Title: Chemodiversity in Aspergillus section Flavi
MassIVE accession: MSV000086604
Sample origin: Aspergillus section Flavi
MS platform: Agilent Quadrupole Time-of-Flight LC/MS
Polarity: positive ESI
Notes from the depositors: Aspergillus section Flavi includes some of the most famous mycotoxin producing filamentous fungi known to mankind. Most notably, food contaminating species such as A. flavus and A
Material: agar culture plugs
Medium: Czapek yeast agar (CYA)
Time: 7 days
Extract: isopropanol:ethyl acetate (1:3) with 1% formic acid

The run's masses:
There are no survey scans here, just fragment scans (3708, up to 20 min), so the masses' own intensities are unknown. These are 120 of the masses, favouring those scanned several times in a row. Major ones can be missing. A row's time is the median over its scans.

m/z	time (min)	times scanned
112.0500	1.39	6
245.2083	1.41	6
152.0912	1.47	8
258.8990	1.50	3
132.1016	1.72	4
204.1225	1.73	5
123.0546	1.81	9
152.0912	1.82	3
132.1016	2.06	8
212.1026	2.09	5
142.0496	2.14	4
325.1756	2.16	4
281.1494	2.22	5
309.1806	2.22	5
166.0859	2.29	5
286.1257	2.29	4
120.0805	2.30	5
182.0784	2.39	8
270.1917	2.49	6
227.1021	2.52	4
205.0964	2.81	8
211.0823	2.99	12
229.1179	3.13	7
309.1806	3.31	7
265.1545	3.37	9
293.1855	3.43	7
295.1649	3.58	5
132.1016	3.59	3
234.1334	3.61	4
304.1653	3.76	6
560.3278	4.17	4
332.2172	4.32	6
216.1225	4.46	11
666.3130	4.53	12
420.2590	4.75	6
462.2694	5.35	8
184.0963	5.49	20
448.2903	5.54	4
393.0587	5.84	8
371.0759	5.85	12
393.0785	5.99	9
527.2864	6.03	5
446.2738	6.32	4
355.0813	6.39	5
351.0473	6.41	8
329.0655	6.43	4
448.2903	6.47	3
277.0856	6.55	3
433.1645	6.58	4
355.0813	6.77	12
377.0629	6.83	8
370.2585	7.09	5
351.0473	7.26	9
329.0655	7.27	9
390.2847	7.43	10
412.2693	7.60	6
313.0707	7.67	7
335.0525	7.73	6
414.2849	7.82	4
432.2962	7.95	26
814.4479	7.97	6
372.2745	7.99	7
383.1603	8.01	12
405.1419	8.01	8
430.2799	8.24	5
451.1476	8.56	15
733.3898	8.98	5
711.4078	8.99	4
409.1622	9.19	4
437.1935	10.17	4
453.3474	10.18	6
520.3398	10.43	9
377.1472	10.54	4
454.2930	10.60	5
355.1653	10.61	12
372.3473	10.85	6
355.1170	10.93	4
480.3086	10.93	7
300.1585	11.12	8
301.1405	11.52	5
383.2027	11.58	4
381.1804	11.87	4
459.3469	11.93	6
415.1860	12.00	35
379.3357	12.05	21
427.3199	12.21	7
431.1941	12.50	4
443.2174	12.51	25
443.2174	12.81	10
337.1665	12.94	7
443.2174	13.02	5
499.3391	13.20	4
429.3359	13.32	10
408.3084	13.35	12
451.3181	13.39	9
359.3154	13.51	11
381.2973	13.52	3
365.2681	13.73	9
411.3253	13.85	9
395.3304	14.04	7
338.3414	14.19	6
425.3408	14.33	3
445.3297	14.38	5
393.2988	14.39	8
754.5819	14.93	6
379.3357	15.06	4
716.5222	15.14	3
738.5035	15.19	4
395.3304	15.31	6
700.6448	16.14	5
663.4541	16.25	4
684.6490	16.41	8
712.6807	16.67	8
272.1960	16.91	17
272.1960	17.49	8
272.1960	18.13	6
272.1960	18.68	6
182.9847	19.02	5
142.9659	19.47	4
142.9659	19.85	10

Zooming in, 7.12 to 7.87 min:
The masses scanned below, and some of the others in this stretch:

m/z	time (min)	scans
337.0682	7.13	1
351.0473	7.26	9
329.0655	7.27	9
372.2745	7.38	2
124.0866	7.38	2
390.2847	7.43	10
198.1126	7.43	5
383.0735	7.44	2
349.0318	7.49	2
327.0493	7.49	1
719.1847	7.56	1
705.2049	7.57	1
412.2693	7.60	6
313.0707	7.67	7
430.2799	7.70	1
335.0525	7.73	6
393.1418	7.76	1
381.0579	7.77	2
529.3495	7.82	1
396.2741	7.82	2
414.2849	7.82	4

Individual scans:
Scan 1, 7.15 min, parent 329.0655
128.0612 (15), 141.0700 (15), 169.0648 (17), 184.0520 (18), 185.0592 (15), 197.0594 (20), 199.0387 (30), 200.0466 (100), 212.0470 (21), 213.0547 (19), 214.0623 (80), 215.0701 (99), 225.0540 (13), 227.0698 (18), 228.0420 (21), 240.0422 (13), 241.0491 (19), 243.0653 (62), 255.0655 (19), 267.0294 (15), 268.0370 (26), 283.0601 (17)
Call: Likely formula C17H12O7 ([M+H]+, ion C17H13O7+). Estimated probability 0.98.
Possible structures for C17H12O7 [M+H]+ (probability):
24% aflatoxin G1, COc1cc2c(c3oc(=O)c4c(c13)CCOC4=O)C1C=COC1O2
6% Aflatoxin M1, COc1cc2c(c3oc(=O)c4c(c13)CCC4=O)C1(O)C=COC1O2
70% something else
Peak assignments:
128.0612 C10H8+•
141.0700 C11H9+ loss of C6H4O7
169.0648 C12H9O+ loss of C5H4O6
184.0520 C12H8O2+•
185.0592 C12H9O2+ loss of C5H4O5
197.0594 C13H9O2+ loss of C4H4O5
199.0387 C12H7O3+ loss of C5H6O4
200.0466 C12H8O3+•
212.0470 C13H8O3+•
213.0547 C13H9O3+ loss of C4H4O4
214.0623 C13H10O3+•
215.0701 C13H11O3+ loss of C4H2O4
225.0540 C14H9O3+ loss of C3H4O4
227.0698 C14H11O3+ loss of C3H2O4
228.0420 C13H8O4+•
240.0422 C14H8O4+•
241.0491 C14H9O4+ loss of C3H4O3
243.0653 C14H11O4+ loss of C3H2O3
255.0655 C15H11O4+ loss of C2H2O3
268.0370 C15H8O5+•
283.0601 C16H11O5+ loss of CH2O2

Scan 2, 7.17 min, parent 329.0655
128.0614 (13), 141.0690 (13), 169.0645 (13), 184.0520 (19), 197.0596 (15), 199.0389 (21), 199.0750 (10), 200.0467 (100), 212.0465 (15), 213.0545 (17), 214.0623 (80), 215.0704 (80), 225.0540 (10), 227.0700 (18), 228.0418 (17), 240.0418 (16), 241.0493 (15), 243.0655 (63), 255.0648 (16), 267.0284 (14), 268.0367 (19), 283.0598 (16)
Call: Likely formula C17H12O7 ([M+H]+, ion C17H13O7+). Estimated probability 0.98. Likely class: Coumarins and derivatives.
Possible structures for C17H12O7 [M+H]+ (probability):
24% aflatoxin G1, COc1cc2c(c3oc(=O)c4c(c13)CCOC4=O)C1C=COC1O2
6% Aflatoxin M1, COc1cc2c(c3oc(=O)c4c(c13)CCC4=O)C1(O)C=COC1O2
70% something else
Peak assignments:
128.0614 C10H8+•
141.0690 C11H9+ loss of C6H4O7
169.0645 C12H9O+ loss of C5H4O6
184.0520 C12H8O2+•
197.0596 C13H9O2+ loss of C4H4O5
199.0389 C12H7O3+ loss of C5H6O4
199.0750 C13H11O2+ loss of C4H2O5
200.0467 C12H8O3+•
212.0465 C13H8O3+•
213.0545 C13H9O3+ loss of C4H4O4
214.0623 C13H10O3+•
215.0704 C13H11O3+ loss of C4H2O4
225.0540 C14H9O3+ loss of C3H4O4
227.0700 C14H11O3+ loss of C3H2O4
228.0418 C13H8O4+•
240.0418 C14H8O4+•
241.0493 C14H9O4+ loss of C3H4O3
243.0655 C14H11O4+ loss of C3H2O3
255.0648 C15H11O4+ loss of C2H2O3
268.0367 C15H8O5+•
283.0598 C16H11O5+ loss of CH2O2

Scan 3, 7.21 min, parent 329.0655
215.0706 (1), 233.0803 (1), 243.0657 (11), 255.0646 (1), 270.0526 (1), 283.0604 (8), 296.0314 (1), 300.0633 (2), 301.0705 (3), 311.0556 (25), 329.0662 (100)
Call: Likely formula C17H12O7 ([M+H]+, ion C17H13O7+). Estimated probability 0.94.
Possible structures for C17H12O7 [M+H]+ (probability):
22% aflatoxin G1, COc1cc2c(c3oc(=O)c4c(c13)CCOC4=O)C1C=COC1O2
21% Aflatoxin M1, COc1cc2c(c3oc(=O)c4c(c13)CCC4=O)C1(O)C=COC1O2
16% Aflatoxin Q1, COc1cc2c(c3oc(=O)c4c(c13)C(O)CC4=O)C1C=COC1O2
5% Aflatoxin B1 exo-8,9-epoxide, COc1cc2c(c3oc(=O)c4c(c13)CCC4=O)C1C(O2)OC2OC21
36% something else
Peak assignments:
215.0706 C13H11O3+ loss of C4H2O4
243.0657 C14H11O4+ loss of C3H2O3
283.0604 C16H11O5+ loss of CH2O2
301.0705 C16H13O6+ loss of CO
311.0556 C17H11O6+ loss of H2O
329.0662 C17H13O7+ (precursor)

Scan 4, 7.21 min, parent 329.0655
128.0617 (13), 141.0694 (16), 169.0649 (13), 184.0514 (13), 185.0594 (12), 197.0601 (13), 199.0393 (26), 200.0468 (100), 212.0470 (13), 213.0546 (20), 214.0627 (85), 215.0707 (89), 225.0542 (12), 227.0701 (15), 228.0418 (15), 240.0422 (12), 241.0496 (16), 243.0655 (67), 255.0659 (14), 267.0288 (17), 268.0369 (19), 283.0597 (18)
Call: Likely formula C17H12O7 ([M+H]+, ion C17H13O7+). Estimated probability 0.98.
Possible structures for C17H12O7 [M+H]+ (probability):
24% aflatoxin G1, COc1cc2c(c3oc(=O)c4c(c13)CCOC4=O)C1C=COC1O2
6% Aflatoxin M1, COc1cc2c(c3oc(=O)c4c(c13)CCC4=O)C1(O)C=COC1O2
70% something else
Peak assignments:
128.0617 C10H8+•
141.0694 C11H9+ loss of C6H4O7
169.0649 C12H9O+ loss of C5H4O6
184.0514 C12H8O2+•
185.0594 C12H9O2+ loss of C5H4O5
197.0601 C13H9O2+ loss of C4H4O5
199.0393 C12H7O3+ loss of C5H6O4
200.0468 C12H8O3+•
212.0470 C13H8O3+•
213.0546 C13H9O3+ loss of C4H4O4
214.0627 C13H10O3+•
215.0707 C13H11O3+ loss of C4H2O4
225.0542 C14H9O3+ loss of C3H4O4
227.0701 C14H11O3+ loss of C3H2O4
228.0418 C13H8O4+•
240.0422 C14H8O4+•
241.0496 C14H9O4+ loss of C3H4O3
243.0655 C14H11O4+ loss of C3H2O3
255.0659 C15H11O4+ loss of C2H2O3
268.0369 C15H8O5+•
283.0597 C16H11O5+ loss of CH2O2

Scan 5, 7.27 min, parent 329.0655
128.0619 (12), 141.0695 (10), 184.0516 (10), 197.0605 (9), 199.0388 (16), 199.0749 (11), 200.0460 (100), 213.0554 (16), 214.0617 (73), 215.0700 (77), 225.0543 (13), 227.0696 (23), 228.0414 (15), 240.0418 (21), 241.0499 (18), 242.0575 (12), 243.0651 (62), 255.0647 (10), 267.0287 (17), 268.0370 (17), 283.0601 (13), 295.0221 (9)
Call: The ion is C17H13O7+. Estimated probability 1.00. Likely class: Coumarins and derivatives.
Peak assignments:
128.0619 C10H8+•
141.0695 C11H9+ loss of C6H4O7
184.0516 C12H8O2+•
197.0605 C13H9O2+ loss of C4H4O5
199.0388 C12H7O3+ loss of C5H6O4
199.0749 C13H11O2+ loss of C4H2O5
200.0460 C12H8O3+•
213.0554 C13H9O3+ loss of C4H4O4
214.0617 C13H10O3+•
215.0700 C13H11O3+ loss of C4H2O4
225.0543 C14H9O3+ loss of C3H4O4
227.0696 C14H11O3+ loss of C3H2O4
228.0414 C13H8O4+•
240.0418 C14H8O4+•
241.0499 C14H9O4+ loss of C3H4O3
242.0575 C14H10O4+•
243.0651 C14H11O4+ loss of C3H2O3
255.0647 C15H11O4+ loss of C2H2O3
268.0370 C15H8O5+•
283.0601 C16H11O5+ loss of CH2O2

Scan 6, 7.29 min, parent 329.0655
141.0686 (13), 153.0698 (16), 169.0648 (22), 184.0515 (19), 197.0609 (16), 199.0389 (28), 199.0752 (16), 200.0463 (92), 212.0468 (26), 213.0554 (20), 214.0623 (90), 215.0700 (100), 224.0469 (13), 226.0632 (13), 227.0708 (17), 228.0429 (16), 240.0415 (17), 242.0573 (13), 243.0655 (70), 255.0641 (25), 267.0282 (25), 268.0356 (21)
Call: The ion is C17H13O7+. Estimated probability 1.00. Likely class: Coumarins and derivatives.
Peak assignments:
141.0686 C11H9+ loss of C6H4O7
153.0698 C12H9+ loss of C5H4O7
169.0648 C12H9O+ loss of C5H4O6
184.0515 C12H8O2+•
199.0389 C12H7O3+ loss of C5H6O4
199.0752 C13H11O2+ loss of C4H2O5
200.0463 C12H8O3+•
212.0468 C13H8O3+•
213.0554 C13H9O3+ loss of C4H4O4
214.0623 C13H10O3+•
215.0700 C13H11O3+ loss of C4H2O4
224.0469 C14H8O3+•
226.0632 C14H10O3+•
227.0708 C14H11O3+ loss of C3H2O4
240.0415 C14H8O4+•
242.0573 C14H10O4+•
243.0655 C14H11O4+ loss of C3H2O3
255.0641 C15H11O4+ loss of C2H2O3
268.0356 C15H8O5+•

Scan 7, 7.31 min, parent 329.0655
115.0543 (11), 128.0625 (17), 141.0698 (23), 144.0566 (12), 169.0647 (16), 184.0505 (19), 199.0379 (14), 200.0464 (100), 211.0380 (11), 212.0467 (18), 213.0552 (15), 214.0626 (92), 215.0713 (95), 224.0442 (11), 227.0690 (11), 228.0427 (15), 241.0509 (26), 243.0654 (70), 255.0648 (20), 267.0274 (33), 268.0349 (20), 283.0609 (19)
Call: The ion is C17H13O7+. Estimated probability 1.00. Likely class: Coumarins and derivatives.
Peak assignments:
115.0543 C9H7+
128.0625 C10H8+•
141.0698 C11H9+ loss of C6H4O7
144.0566 C10H8O+•
169.0647 C12H9O+ loss of C5H4O6
184.0505 C12H8O2+•
199.0379 C12H7O3+ loss of C5H6O4
200.0464 C12H8O3+•
211.0380 C13H7O3+ loss of C4H6O4
212.0467 C13H8O3+•
213.0552 C13H9O3+ loss of C4H4O4
214.0626 C13H10O3+•
227.0690 C14H11O3+ loss of C3H2O4
243.0654 C14H11O4+ loss of C3H2O3
255.0648 C15H11O4+ loss of C2H2O3
268.0349 C15H8O5+•
283.0609 C16H11O5+ loss of CH2O2

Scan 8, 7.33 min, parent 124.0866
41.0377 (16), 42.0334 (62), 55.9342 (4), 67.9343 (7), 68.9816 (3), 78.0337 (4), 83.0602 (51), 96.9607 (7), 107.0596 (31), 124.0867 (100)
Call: The ion is C6H10N3+. Estimated probability 1.00.
Peak assignments:
41.0377 C3H5+ loss of C3H5N3
42.0334 C2H4N+ loss of C4H6N2
78.0337 C5H4N+ loss of CH6N2
83.0602 C4H7N2+ loss of C2H3N
107.0596 C6H7N2+ loss of NH3
124.0867 C6H10N3+ (precursor)

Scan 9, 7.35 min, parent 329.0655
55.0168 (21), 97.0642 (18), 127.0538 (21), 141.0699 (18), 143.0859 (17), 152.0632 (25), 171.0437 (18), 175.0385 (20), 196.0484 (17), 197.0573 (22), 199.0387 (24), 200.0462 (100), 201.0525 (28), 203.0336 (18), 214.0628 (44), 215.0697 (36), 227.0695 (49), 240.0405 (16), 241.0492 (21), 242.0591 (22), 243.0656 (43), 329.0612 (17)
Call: The ion is C17H13O7+. Estimated probability 1.00. Likely class: Coumarins and derivatives.
Peak assignments:
55.0168 C3H3O+
127.0538 C10H7+
141.0699 C11H9+ loss of C6H4O7
171.0437 C11H7O2+ loss of C6H6O5
175.0385 C10H7O3+ loss of C7H6O4
199.0387 C12H7O3+ loss of C5H6O4
200.0462 C12H8O3+•
203.0336 C11H7O4+ loss of C6H6O3
214.0628 C13H10O3+•
215.0697 C13H11O3+ loss of C4H2O4
227.0695 C14H11O3+ loss of C3H2O4
240.0405 C14H8O4+•
241.0492 C14H9O4+ loss of C3H4O3
243.0656 C14H11O4+ loss of C3H2O3
329.0612 C17H13O7+ (precursor)

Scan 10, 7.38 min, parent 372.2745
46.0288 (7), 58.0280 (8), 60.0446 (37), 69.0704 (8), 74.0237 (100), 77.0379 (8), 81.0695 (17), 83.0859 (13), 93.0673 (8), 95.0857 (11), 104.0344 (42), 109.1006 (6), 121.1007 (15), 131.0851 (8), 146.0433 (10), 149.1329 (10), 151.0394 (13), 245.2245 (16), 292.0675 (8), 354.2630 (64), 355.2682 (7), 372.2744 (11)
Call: The ion is C20H38NO5+. Estimated probability 1.00.
Peak assignments:
46.0288 CH4NO+
58.0280 C2H4NO+
60.0446 C2H6NO+
69.0704 C5H9+
74.0237 C2H4NO2+
77.0379 C6H5+
81.0695 C6H9+
83.0859 C6H11+
95.0857 C7H11+
104.0344 C3H6NO3+
109.1006 C8H13+
121.1007 C9H13+
131.0851 C10H11+
149.1329 C11H17+
151.0394 C8H7O3+
245.2245 C18H29+
354.2630 C20H36NO4+ loss of H2O
372.2744 C20H38NO5+ (precursor)

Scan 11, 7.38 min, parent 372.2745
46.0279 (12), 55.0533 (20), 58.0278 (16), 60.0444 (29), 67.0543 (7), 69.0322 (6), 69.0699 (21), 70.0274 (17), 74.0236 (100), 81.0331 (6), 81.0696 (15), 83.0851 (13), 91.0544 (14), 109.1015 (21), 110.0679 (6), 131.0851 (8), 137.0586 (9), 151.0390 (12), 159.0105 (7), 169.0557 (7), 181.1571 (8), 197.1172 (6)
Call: [M+H]+ of C20H37NO5; a weak lead is sphingofungin B2, CCCCCCCC=CCCCCC=CC(O)C(O)C(O)C(N)C(=O)O or something close to it. Estimated probability 0.50.
Possible structures (probability):
15% sphingofungin B2, CCCCCCCC=CCCCCC=CC(O)C(O)C(O)C(N)C(=O)O as [M+H]+
8% sphingofungin B, CCCCCCC(O)CCCCCCC=CC(O)C(O)C(O)C(N)C(=O)O as [M+H-H2O]+
77% something else
Peak assignments:
46.0279 CH4NO+
55.0533 C4H7+
58.0278 C2H4NO+
60.0444 C2H6NO+
67.0543 C5H7+
69.0699 C5H9+
74.0236 C2H4NO2+
81.0331 C5H5O+
81.0696 C6H9+
83.0851 C6H11+
91.0544 C7H7+
109.1015 C8H13+
131.0851 C10H11+
137.0586 C8H9O2+
151.0390 C8H7O3+
181.1571 C12H21O+ loss of C8H17NO4
197.1172 C11H17O3+ loss of C9H21NO2

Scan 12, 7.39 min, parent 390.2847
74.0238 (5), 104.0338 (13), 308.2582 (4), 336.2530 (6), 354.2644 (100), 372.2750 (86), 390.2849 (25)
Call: Likely formula C20H39NO6 ([M+H]+, ion C20H40NO6+). Estimated probability 0.99. Likely class: Fatty Acyls.
Possible structures for C20H39NO6 [M+H]+ (probability):
33% sphingofungin B, CCCCCCC(O)CCCCCCC=CC(O)C(O)C(O)C(N)C(=O)O
67% something else
Peak assignments:
74.0238 C2H4NO2+
104.0338 C3H6NO3+
336.2530 C20H34NO3+ loss of 3 H2O
354.2644 C20H36NO4+ loss of 2 H2O
372.2750 C20H38NO5+ loss of H2O
390.2849 C20H40NO6+ (precursor)

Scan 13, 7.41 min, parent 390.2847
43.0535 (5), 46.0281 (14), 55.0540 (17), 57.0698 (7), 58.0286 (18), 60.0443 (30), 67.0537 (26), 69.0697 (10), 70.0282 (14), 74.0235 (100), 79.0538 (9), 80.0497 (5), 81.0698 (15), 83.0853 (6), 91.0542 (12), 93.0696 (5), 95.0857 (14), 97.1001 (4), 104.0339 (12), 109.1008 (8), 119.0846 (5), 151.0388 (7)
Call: Likely formula C20H39NO6 ([M+H]+, ion C20H40NO6+). Estimated probability 0.98.
Possible structures for C20H39NO6 [M+H]+ (probability):
48% sphingofungin B, CCCCCCC(O)CCCCCCC=CC(O)C(O)C(O)C(N)C(=O)O
52% something else
Peak assignments:
43.0535 C3H7+
46.0281 CH4NO+
55.0540 C4H7+
57.0698 C4H9+
58.0286 C2H4NO+
60.0443 C2H6NO+
67.0537 C5H7+
69.0697 C5H9+
70.0282 C3H4NO+
74.0235 C2H4NO2+
79.0538 C6H7+
80.0497 C5H6N+
81.0698 C6H9+
83.0853 C6H11+
91.0542 C7H7+
93.0696 C7H9+
95.0857 C7H11+
97.1001 C7H13+
104.0339 C3H6NO3+
109.1008 C8H13+
119.0846 C9H11+
151.0388 C8H7O3+

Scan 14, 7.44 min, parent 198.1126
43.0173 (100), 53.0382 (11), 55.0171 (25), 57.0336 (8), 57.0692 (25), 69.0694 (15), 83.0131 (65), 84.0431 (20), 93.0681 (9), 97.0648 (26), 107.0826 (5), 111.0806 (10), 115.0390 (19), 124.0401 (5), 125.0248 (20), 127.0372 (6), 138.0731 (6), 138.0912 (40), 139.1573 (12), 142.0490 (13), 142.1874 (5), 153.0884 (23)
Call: The ion is C10H16NO3+. Estimated probability 0.95.
Peak assignments:
43.0173 C2H3O+ loss of C8H13NO2
53.0382 C4H5+ loss of C6H11NO3
55.0171 C3H3O+ loss of C7H13NO2
57.0336 C3H5O+ loss of C7H11NO2
57.0692 C4H9+ loss of C6H7NO3
69.0694 C5H9+ loss of C5H7NO3
83.0131 C4H3O2+ loss of C6H13NO
97.0648 C6H9O+ loss of C4H7NO2
111.0806 C7H11O+ loss of C3H5NO2
115.0390 C5H7O3+ loss of C5H9N
138.0912 C8H12NO+ loss of C2H4O2
142.0490 C6H8NO3+ loss of C4H8

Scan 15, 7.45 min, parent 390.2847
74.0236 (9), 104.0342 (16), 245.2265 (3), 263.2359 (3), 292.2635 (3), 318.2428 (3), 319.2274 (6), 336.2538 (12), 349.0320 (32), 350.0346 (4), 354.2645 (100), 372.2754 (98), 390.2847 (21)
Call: Likely formula C20H39NO6 ([M+H]+, ion C20H40NO6+). Estimated probability 0.97.
Possible structures for C20H39NO6 [M+H]+ (probability):
33% sphingofungin B, CCCCCCC(O)CCCCCCC=CC(O)C(O)C(O)C(N)C(=O)O
67% something else
Peak assignments:
74.0236 C2H4NO2+
104.0342 C3H6NO3+
319.2274 C20H31O3+
336.2538 C20H34NO3+ loss of 3 H2O
354.2645 C20H36NO4+ loss of 2 H2O
372.2754 C20H38NO5+ loss of H2O
390.2847 C20H40NO6+ (precursor)

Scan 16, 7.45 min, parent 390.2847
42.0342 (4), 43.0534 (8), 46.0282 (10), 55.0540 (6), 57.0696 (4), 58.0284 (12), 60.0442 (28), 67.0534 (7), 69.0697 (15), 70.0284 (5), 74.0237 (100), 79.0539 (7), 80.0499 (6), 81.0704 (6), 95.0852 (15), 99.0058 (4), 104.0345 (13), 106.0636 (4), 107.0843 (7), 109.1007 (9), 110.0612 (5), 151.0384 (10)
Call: Likely formula C20H39NO6 ([M+H]+, ion C20H40NO6+). Estimated probability 0.97.
Possible structures for C20H39NO6 [M+H]+ (probability):
48% sphingofungin B, CCCCCCC(O)CCCCCCC=CC(O)C(O)C(O)C(N)C(=O)O
52% something else
Peak assignments:
42.0342 C2H4N+
43.0534 C3H7+
46.0282 CH4NO+
55.0540 C4H7+
57.0696 C4H9+
58.0284 C2H4NO+
60.0442 C2H6NO+
67.0534 C5H7+
69.0697 C5H9+
70.0284 C3H4NO+
74.0237 C2H4NO2+
79.0539 C6H7+
80.0499 C5H6N+
81.0704 C6H9+
95.0852 C7H11+
104.0345 C3H6NO3+
107.0843 C8H11+
109.1007 C8H13+
151.0384 C8H7O3+

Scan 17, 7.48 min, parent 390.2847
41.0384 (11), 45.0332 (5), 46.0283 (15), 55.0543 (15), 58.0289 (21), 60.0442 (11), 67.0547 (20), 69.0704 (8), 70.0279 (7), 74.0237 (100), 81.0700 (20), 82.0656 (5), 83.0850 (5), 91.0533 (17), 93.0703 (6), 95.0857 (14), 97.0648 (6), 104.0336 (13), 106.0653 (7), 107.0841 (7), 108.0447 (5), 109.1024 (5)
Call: Likely formula C20H39NO6 ([M+H]+, ion C20H40NO6+). Estimated probability 0.96.
Possible structures for C20H39NO6 [M+H]+ (probability):
48% sphingofungin B, CCCCCCC(O)CCCCCCC=CC(O)C(O)C(O)C(N)C(=O)O
52% something else
Peak assignments:
41.0384 C3H5+
45.0332 C2H5O+
46.0283 CH4NO+
55.0543 C4H7+
58.0289 C2H4NO+
60.0442 C2H6NO+
67.0547 C5H7+
69.0704 C5H9+
70.0279 C3H4NO+
74.0237 C2H4NO2+
81.0700 C6H9+
82.0656 C5H8N+
83.0850 C6H11+
91.0533 C7H7+
93.0703 C7H9+
95.0857 C7H11+
97.0648 C6H9O+
104.0336 C3H6NO3+
106.0653 C7H8N+
108.0447 C6H6NO+

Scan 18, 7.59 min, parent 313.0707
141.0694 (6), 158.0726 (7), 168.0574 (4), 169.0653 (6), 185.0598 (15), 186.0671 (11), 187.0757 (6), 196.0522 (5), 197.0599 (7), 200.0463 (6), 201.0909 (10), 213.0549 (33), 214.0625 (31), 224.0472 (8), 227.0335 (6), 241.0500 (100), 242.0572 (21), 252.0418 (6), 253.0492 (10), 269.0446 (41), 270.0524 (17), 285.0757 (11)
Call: Putatively Aflatoxin b1 (C17H12O6, [M+H]+): O1c2cc(OC)c3c4c(c(=O)oc3c2C2C=COC12)C(=O)CC4.
Peak assignments:
141.0694 C11H9+ loss of C6H4O6
169.0653 C12H9O+ loss of C5H4O5
185.0598 C12H9O2+ loss of C5H4O4
186.0671 C12H10O2+•
197.0599 C13H9O2+ loss of C4H4O4
213.0549 C13H9O3+ loss of C4H4O3
214.0625 C13H10O3+•
227.0335 C13H7O4+ loss of C4H6O2
241.0500 C14H9O4+ loss of C3H4O2
242.0572 C14H10O4+•
253.0492 C15H9O4+ loss of C2H4O2
269.0446 C15H9O5+ loss of C2H4O
270.0524 C15H10O5+•
285.0757 C16H13O5+ loss of CO

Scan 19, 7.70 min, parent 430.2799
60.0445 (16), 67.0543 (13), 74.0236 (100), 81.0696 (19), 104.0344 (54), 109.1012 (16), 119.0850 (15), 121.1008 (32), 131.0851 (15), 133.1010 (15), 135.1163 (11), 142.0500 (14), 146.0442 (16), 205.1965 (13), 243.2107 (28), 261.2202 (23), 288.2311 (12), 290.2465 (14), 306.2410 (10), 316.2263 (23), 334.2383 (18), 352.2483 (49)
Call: Likely formula C22H39NO7 ([M+H]+, ion C22H40NO7+). Estimated probability 0.87.
Peak assignments:
60.0445 C2H6NO+
67.0543 C5H7+
74.0236 C2H4NO2+
81.0696 C6H9+
104.0344 C3H6NO3+
109.1012 C8H13+
119.0850 C9H11+
121.1008 C9H13+
131.0851 C10H11+
133.1010 C10H13+
135.1163 C10H15+
142.0500 C6H8NO3+
146.0442 C5H8NO4+
261.2202 C18H29O+ loss of C4H11NO6
288.2311 C19H30NO+
290.2465 C19H32NO+ loss of C3H8O6
306.2410 C19H32NO2+ loss of C3H8O5
316.2263 C20H30NO2+
334.2383 C20H32NO3+
352.2483 C20H34NO4+ loss of C2H6O3

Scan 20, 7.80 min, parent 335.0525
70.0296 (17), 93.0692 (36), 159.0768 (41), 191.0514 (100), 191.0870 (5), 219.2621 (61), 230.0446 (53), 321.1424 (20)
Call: This mass peaks at the same time as that of scan 18, and the two masses fit one molecule, C17H12O6, as [M+H]+ there and [M+Na]+ here. The ion is then C17H12NaO6+.

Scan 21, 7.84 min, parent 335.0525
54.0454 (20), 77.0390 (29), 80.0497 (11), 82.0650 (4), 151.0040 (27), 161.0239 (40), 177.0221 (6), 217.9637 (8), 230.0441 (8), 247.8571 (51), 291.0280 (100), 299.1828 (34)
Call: This mass peaks at the same time as that of scan 18, and together they fit one molecule, C17H12O6, as [M+H]+ there and [M+Na]+ here. That would make the ion C17H12NaO6+.

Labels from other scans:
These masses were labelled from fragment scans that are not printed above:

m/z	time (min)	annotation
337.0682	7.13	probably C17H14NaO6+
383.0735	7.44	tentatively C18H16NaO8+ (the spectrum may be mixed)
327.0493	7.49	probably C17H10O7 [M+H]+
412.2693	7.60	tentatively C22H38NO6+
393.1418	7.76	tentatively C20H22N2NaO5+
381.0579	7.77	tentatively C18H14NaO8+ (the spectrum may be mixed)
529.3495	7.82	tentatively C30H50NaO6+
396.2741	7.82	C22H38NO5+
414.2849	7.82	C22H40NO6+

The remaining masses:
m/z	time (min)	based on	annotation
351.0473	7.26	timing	probably [M+Na]+ of the molecule that gives 329.0655 (C17H12O7)
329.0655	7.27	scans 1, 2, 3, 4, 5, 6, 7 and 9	probably C17H12O7 [M+H]+
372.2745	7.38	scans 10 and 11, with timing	tentatively sphingofungin B2 or an isomer, C20H37NO5 [M+H]+, though it may just be [M+H-H2O]+ of the molecule that gives 390.2847 (C20H39NO6)
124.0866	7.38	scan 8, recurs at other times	C6H10N3+ (perhaps background, or a peak's tail)
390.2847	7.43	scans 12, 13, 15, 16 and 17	probably C20H39NO6 [M+H]+
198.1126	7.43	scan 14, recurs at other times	C10H16NO3+ (perhaps background, or a peak's tail)
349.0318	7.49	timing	probably [M+Na]+ of the molecule that gives 327.0493 (C17H10O7)
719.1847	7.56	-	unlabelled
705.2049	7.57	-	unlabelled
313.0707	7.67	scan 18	putatively Aflatoxin b1, C17H12O6 [M+H]+
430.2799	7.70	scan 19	probably C22H39NO7 [M+H]+
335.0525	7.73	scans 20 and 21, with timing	probably [M+Na]+ of the molecule that gives 313.0707 (putatively Aflatoxin b1)

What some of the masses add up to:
- At 7.27 min, 2 masses probably come from one molecule, C17H12O7: 329.0655 [M+H]+ and 351.0473 [M+Na]+.
- At 7.49 min, 2 masses probably come from one molecule, C17H10O7: 327.0493 [M+H]+ and 349.0318 [M+Na]+.
- At 7.67 min, 2 masses probably come from one molecule, putatively Aflatoxin b1 (C17H12O6): 313.0707 [M+H]+ and 335.0525 [M+Na]+.